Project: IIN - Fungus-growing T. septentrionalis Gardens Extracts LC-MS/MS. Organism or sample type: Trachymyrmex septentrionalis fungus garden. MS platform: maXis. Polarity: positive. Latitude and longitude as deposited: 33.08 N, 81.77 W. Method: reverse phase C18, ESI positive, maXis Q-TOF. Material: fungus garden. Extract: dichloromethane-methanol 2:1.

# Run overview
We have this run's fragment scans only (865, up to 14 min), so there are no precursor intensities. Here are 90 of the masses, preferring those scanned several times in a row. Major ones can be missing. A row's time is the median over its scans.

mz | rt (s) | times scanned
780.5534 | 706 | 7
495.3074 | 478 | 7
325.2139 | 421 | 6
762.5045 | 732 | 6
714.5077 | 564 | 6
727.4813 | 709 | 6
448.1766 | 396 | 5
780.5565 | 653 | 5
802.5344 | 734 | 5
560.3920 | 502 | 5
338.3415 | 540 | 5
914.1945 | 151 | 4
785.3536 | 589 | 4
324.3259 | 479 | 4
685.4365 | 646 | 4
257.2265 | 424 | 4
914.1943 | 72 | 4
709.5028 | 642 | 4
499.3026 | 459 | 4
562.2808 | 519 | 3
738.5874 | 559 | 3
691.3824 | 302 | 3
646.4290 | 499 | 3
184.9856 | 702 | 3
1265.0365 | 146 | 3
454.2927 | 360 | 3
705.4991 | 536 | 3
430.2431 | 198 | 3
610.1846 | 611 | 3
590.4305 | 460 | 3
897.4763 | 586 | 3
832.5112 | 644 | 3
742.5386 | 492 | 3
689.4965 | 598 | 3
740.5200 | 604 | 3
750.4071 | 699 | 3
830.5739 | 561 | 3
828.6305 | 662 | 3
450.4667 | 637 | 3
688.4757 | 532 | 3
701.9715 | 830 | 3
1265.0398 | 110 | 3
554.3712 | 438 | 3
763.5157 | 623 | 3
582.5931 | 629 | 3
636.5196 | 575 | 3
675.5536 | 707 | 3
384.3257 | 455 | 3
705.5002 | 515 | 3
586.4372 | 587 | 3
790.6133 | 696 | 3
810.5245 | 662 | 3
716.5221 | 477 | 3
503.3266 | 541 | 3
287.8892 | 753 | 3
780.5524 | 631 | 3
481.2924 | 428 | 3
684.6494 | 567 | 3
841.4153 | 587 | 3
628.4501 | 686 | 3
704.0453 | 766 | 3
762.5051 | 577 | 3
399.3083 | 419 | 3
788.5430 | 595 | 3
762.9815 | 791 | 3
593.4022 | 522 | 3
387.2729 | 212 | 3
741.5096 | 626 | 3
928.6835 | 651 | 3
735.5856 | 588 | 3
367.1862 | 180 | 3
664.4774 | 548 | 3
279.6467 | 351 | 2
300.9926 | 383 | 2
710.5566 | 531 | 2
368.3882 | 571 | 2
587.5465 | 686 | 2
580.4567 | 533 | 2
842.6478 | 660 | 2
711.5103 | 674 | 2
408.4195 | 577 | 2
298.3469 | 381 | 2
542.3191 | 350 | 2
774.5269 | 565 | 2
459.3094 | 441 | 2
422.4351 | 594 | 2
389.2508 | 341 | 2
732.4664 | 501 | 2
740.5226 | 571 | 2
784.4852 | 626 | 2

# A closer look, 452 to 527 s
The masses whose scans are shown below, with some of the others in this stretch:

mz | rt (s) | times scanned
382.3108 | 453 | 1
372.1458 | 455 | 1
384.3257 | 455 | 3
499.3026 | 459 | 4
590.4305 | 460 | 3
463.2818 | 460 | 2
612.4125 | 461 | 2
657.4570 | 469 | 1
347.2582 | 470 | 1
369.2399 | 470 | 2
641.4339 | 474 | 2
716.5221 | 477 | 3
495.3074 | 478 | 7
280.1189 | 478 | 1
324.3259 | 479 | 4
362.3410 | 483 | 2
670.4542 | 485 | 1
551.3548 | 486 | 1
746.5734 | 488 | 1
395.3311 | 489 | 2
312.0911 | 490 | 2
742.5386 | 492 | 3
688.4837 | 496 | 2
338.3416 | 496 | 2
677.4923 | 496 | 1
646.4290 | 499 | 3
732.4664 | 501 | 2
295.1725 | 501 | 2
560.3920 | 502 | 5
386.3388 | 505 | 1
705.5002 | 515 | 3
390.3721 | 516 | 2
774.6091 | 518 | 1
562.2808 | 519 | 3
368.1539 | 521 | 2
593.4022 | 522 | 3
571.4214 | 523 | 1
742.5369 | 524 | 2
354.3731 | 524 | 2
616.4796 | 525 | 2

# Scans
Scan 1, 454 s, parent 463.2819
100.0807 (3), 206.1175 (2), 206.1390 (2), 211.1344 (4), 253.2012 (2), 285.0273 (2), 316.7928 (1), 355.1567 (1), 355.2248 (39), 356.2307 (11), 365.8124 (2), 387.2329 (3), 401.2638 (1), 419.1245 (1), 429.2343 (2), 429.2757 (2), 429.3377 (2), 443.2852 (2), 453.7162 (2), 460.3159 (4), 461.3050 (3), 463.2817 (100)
Tentative composition C28H40NaO4+. A better scan would help confirm this.
Ranked candidates for C28H40O4 [M+Na]+: Jiangxienone, CC(C)C(C)C=CC(C)C1CCC2C(=CC(=O)OC3(C)CCC=CC3=O)C(=O)CCC21C: 0.26 | other: 0.74
Fragment ions: 211.1344 C12H19O3+ | 463.2817 C28H40NaO4+ (precursor)

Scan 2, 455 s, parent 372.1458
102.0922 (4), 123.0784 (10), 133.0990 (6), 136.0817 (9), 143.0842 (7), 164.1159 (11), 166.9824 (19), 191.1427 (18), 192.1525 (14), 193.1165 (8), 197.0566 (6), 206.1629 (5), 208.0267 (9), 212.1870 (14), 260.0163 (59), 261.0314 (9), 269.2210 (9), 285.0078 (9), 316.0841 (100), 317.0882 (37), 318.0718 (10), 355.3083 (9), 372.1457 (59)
Likely formula C21H25NOS2 ([M+H]+, ion C21H26NOS2+). A better scan would help confirm this.
Ranked candidates for C21H25NOS2 [M+H]+: CC(C)(C)c1cc(Sc2nc3ccccc3s2)cc(C(C)(C)C)c1O (in silico): 0.15 | CC(C)(C)c1cc(Sc2nc3ccccc3s2)c(O)c(C(C)(C)C)c1 (in silico): 0.03 | other: 0.82
Fragment ions: 102.0922 C5H12NO+ | 143.0842 C11H11+ | 191.1427 C13H19O+ | 316.0841 C17H18NOS2+ (loss of C4H8) | 372.1457 C21H26NOS2+ (precursor)

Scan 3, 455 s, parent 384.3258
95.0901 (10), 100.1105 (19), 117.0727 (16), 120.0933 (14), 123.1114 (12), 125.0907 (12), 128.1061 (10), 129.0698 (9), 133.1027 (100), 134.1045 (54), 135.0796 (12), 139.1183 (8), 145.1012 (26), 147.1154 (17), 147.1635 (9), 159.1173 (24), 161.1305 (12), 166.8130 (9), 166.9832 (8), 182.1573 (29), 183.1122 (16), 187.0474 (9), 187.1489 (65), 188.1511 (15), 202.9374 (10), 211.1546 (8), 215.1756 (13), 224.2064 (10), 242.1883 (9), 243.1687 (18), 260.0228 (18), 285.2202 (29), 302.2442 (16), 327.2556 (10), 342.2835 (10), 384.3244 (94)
Tentative composition C26H42NO+. Much of the strong signal is not assigned to this ion.

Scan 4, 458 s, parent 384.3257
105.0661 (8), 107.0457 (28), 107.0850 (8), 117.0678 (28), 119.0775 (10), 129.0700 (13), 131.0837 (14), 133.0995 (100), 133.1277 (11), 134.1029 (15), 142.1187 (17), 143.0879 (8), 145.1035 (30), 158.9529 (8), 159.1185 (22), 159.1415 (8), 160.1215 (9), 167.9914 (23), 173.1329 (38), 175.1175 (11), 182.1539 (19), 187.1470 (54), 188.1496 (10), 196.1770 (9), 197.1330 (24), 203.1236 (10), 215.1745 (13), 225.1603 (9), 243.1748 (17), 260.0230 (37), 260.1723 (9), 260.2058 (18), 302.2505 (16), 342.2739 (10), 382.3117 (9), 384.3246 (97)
Tentative composition C26H42NO+. Much of the strong signal is not assigned to this ion.

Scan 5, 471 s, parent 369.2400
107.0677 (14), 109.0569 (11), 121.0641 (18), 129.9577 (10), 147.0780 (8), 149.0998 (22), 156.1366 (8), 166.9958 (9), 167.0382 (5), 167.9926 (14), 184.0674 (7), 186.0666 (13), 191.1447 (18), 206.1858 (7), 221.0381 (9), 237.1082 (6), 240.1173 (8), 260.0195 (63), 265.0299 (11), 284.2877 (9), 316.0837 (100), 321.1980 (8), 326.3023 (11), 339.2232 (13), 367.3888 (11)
Tentative composition C22H34NaO3+. Another ion of the same compound would help confirm this. Much of the strong signal is not assigned to this ion.

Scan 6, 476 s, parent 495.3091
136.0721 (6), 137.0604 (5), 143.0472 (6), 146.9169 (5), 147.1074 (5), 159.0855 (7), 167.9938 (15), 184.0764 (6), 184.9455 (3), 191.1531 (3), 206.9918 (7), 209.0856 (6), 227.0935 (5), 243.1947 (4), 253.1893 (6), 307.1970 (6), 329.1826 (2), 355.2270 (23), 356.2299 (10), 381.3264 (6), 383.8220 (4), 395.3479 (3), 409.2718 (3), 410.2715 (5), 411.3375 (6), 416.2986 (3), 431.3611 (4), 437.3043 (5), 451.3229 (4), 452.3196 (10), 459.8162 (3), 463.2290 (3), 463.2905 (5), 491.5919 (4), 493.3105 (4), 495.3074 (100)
Tentative composition C29H44NaO5+. A better scan would help confirm this.

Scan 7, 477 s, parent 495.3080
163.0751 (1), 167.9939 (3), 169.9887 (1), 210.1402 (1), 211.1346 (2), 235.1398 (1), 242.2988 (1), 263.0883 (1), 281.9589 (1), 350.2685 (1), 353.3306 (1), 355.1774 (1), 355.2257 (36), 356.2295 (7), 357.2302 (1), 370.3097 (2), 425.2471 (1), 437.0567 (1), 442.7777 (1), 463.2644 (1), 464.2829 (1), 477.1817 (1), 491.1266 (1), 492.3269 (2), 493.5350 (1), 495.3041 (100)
Likely formula C29H44O5 ([M+Na]+, ion C29H44NaO5+). A better scan would help confirm this.

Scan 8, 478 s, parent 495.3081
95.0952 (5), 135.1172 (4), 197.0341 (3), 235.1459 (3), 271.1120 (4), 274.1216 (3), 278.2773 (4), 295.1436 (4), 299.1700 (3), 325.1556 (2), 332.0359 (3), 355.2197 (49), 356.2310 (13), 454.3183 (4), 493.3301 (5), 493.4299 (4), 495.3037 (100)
Tentative composition C29H44NaO5+. A better scan would help confirm this.

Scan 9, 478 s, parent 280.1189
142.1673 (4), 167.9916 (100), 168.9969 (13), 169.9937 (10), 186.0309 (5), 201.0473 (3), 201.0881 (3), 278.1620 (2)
Ranked ion formulas (unconfirmed): C14H18NO5+, score 0.46. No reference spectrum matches.

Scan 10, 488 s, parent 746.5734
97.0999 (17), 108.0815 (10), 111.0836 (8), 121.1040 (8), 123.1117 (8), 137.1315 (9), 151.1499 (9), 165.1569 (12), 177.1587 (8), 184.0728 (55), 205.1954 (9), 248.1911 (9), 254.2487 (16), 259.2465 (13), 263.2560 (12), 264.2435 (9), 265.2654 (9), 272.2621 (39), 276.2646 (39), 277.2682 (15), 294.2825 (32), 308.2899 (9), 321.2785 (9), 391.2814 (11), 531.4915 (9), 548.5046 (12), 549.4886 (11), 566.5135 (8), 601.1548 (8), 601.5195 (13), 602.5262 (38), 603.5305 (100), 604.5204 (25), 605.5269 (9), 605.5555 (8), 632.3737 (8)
By mass alone: 108.0815 C7H10N+, 97.0999 C7H13+. No confident formula. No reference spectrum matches.

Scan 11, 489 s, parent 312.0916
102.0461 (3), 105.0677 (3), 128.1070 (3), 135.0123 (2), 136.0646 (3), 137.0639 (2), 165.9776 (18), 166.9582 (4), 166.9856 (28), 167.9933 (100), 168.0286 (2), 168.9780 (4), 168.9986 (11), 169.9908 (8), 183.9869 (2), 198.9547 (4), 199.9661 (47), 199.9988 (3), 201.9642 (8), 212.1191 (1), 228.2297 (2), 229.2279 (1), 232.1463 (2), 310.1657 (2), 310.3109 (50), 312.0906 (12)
Likely formula C15H21NS3 ([M+H]+, ion C15H22NS3+). Likely class: Benzothiazoles.
Ranked candidates for C15H21NS3 [M+H]+: 2-(octyldisulfanyl)-1,3-benzothiazole, CCCCCCCCSSc1nc2ccccc2s1: 0.44 | 2-(2-ethylhexyldisulfanyl)-1,3-benzothiazole, CCCCC(CC)CSSc1nc2ccccc2s1: 0.07 | other: 0.49
Fragment ions: 165.9776 C7H4NS2+ | 167.9933 C7H6NS2+ | 199.9661 C7H6NS3+ | 312.0906 C15H22NS3+ (precursor)

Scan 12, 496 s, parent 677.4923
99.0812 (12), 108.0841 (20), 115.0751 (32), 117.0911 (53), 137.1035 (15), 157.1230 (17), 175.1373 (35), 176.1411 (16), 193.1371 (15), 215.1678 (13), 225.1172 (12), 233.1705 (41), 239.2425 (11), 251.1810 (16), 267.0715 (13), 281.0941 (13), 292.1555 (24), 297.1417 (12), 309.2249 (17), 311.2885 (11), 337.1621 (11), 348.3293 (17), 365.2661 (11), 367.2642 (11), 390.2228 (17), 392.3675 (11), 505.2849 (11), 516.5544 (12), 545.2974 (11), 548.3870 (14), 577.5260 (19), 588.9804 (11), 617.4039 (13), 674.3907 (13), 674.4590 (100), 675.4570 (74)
By mass alone: 157.1230 C9H17O2+, 99.0812 C6H11O+. No confident formula. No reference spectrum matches.

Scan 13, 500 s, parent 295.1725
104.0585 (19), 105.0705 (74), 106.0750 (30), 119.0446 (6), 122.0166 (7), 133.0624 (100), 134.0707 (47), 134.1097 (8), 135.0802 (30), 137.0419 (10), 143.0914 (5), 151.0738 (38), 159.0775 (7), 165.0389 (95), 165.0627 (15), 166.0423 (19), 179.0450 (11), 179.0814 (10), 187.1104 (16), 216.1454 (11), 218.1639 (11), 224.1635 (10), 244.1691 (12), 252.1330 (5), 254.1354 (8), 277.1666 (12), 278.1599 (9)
Tentative composition C17H27O2S+. A better scan would help confirm this. Much of the strong signal is not assigned to this ion.

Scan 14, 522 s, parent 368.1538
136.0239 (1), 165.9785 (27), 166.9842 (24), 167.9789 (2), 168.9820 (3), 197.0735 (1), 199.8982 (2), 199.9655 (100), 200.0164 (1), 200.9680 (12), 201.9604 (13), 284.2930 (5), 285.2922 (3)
Tentative composition C19H30NS3+. Much of the strong signal is not assigned to this ion.

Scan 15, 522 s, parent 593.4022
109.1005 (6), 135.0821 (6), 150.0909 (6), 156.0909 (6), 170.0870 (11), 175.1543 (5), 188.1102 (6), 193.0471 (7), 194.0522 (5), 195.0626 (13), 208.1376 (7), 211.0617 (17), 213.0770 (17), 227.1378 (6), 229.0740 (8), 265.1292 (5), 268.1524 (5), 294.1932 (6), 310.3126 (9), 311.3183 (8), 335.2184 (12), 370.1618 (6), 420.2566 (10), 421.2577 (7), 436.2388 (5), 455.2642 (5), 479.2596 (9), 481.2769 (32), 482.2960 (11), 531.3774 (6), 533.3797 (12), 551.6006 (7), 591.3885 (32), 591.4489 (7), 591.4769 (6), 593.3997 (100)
Composition C32H58NaO8+; not identified further. A better scan would help confirm this.

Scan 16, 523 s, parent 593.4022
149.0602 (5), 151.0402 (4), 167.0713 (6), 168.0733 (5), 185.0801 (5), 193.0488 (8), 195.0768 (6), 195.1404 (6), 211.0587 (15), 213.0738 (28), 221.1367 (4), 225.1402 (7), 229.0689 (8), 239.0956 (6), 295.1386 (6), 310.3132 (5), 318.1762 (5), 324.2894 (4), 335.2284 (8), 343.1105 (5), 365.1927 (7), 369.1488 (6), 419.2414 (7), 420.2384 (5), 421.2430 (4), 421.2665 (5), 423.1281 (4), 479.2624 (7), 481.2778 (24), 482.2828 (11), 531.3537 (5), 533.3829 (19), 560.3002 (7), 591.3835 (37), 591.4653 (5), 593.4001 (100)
Composition C32H58NaO8+; not identified further. A better scan would help confirm this.
Fragment ions: 149.0602 C9H9O2+ | 151.0402 C8H7O3+ | 167.0713 C9H11O3+ | 185.0801 C9H13O4+ | 193.0488 C10H9O4+ | 295.1386 C12H23O8+ | 365.1927 C18H30NaO6+ | 369.1488 C16H26NaO8+ | 419.2414 C22H36NaO6+ | 479.2624 C24H40NaO8+ | 481.2778 C24H42NaO8+ | 593.4001 C32H58NaO8+ (precursor)

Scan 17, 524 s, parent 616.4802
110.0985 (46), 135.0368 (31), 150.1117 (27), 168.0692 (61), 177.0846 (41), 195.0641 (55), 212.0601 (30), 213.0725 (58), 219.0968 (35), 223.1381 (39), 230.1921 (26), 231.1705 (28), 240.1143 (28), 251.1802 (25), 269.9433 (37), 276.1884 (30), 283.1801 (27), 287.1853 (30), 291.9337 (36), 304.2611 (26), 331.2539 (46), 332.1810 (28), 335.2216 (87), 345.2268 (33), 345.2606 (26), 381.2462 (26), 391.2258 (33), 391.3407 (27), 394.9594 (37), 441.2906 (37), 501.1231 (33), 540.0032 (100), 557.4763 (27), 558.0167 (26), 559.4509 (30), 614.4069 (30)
By mass alone: 150.1117 C6H16NO3+. No confident formula. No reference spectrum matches.

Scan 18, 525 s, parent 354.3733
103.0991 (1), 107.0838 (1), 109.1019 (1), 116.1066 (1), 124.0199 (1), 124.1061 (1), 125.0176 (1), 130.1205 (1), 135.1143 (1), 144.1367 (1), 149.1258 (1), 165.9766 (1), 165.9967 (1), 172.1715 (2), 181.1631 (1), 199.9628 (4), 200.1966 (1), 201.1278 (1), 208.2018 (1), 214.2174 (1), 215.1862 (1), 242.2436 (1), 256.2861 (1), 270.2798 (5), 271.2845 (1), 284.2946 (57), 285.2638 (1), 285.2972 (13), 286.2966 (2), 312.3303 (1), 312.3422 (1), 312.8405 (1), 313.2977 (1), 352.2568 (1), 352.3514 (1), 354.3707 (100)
Likely formula C23H47NO ([M+H]+, ion C23H48NO+). Likely class: Fatty Acyls. A better scan would help confirm this.
Ranked candidates for C23H47NO [M+H]+: amylamine-C18:0, CCCCCCCCCCCCCCCCCC(=O)NCCCCC: 0.20 | N-(3-methylbutyl)octadecanamide, CCCCCCCCCCCCCCCCCC(=O)NCCC(C)C: 0.12 | CCCCCCCCCCCCCCCCCC(=O)NCC(C)CC (in silico): 0.08 | other: 0.60
Fragment ions: 270.2798 C17H36NO+ (loss of C6H12) | 284.2946 C18H38NO+ (loss of C5H10) | 354.3707 C23H48NO+ (precursor)

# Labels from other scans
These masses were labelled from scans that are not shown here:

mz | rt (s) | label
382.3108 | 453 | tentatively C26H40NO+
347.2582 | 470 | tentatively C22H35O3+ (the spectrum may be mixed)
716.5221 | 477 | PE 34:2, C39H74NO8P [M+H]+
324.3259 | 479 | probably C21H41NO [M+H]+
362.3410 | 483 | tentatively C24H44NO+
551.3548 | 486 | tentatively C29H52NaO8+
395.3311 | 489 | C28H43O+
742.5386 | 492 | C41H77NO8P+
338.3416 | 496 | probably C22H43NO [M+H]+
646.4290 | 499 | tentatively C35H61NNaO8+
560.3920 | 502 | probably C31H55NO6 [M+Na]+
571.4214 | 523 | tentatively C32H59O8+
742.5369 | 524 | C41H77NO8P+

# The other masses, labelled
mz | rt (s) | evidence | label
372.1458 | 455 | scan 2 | probably C21H25NOS2 [M+H]+
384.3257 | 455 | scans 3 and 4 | tentatively C26H42NO+ (the spectrum may be mixed)
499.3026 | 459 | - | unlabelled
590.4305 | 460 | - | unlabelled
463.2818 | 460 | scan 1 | tentatively C28H40NaO4+
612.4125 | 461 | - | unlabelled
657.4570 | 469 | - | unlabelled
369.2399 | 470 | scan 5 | tentatively C22H34NaO3+ (the spectrum may be mixed)
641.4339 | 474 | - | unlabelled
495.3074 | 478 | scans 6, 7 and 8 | probably C29H44O5 [M+Na]+
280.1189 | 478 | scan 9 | unlabelled
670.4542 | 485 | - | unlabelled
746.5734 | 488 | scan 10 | unlabelled
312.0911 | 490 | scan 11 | probably C15H21NS3 [M+H]+
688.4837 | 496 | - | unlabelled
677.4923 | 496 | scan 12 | unlabelled
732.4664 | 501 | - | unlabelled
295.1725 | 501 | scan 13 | tentatively C17H27O2S+ (the spectrum may be mixed)
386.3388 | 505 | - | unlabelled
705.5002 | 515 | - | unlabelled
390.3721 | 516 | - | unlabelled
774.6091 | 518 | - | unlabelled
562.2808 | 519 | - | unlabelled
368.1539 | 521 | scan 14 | tentatively C19H30NS3+ (the spectrum may be mixed)
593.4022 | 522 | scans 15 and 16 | probably C32H58NaO8+
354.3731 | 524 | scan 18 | probably C23H47NO [M+H]+
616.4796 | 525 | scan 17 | unlabelled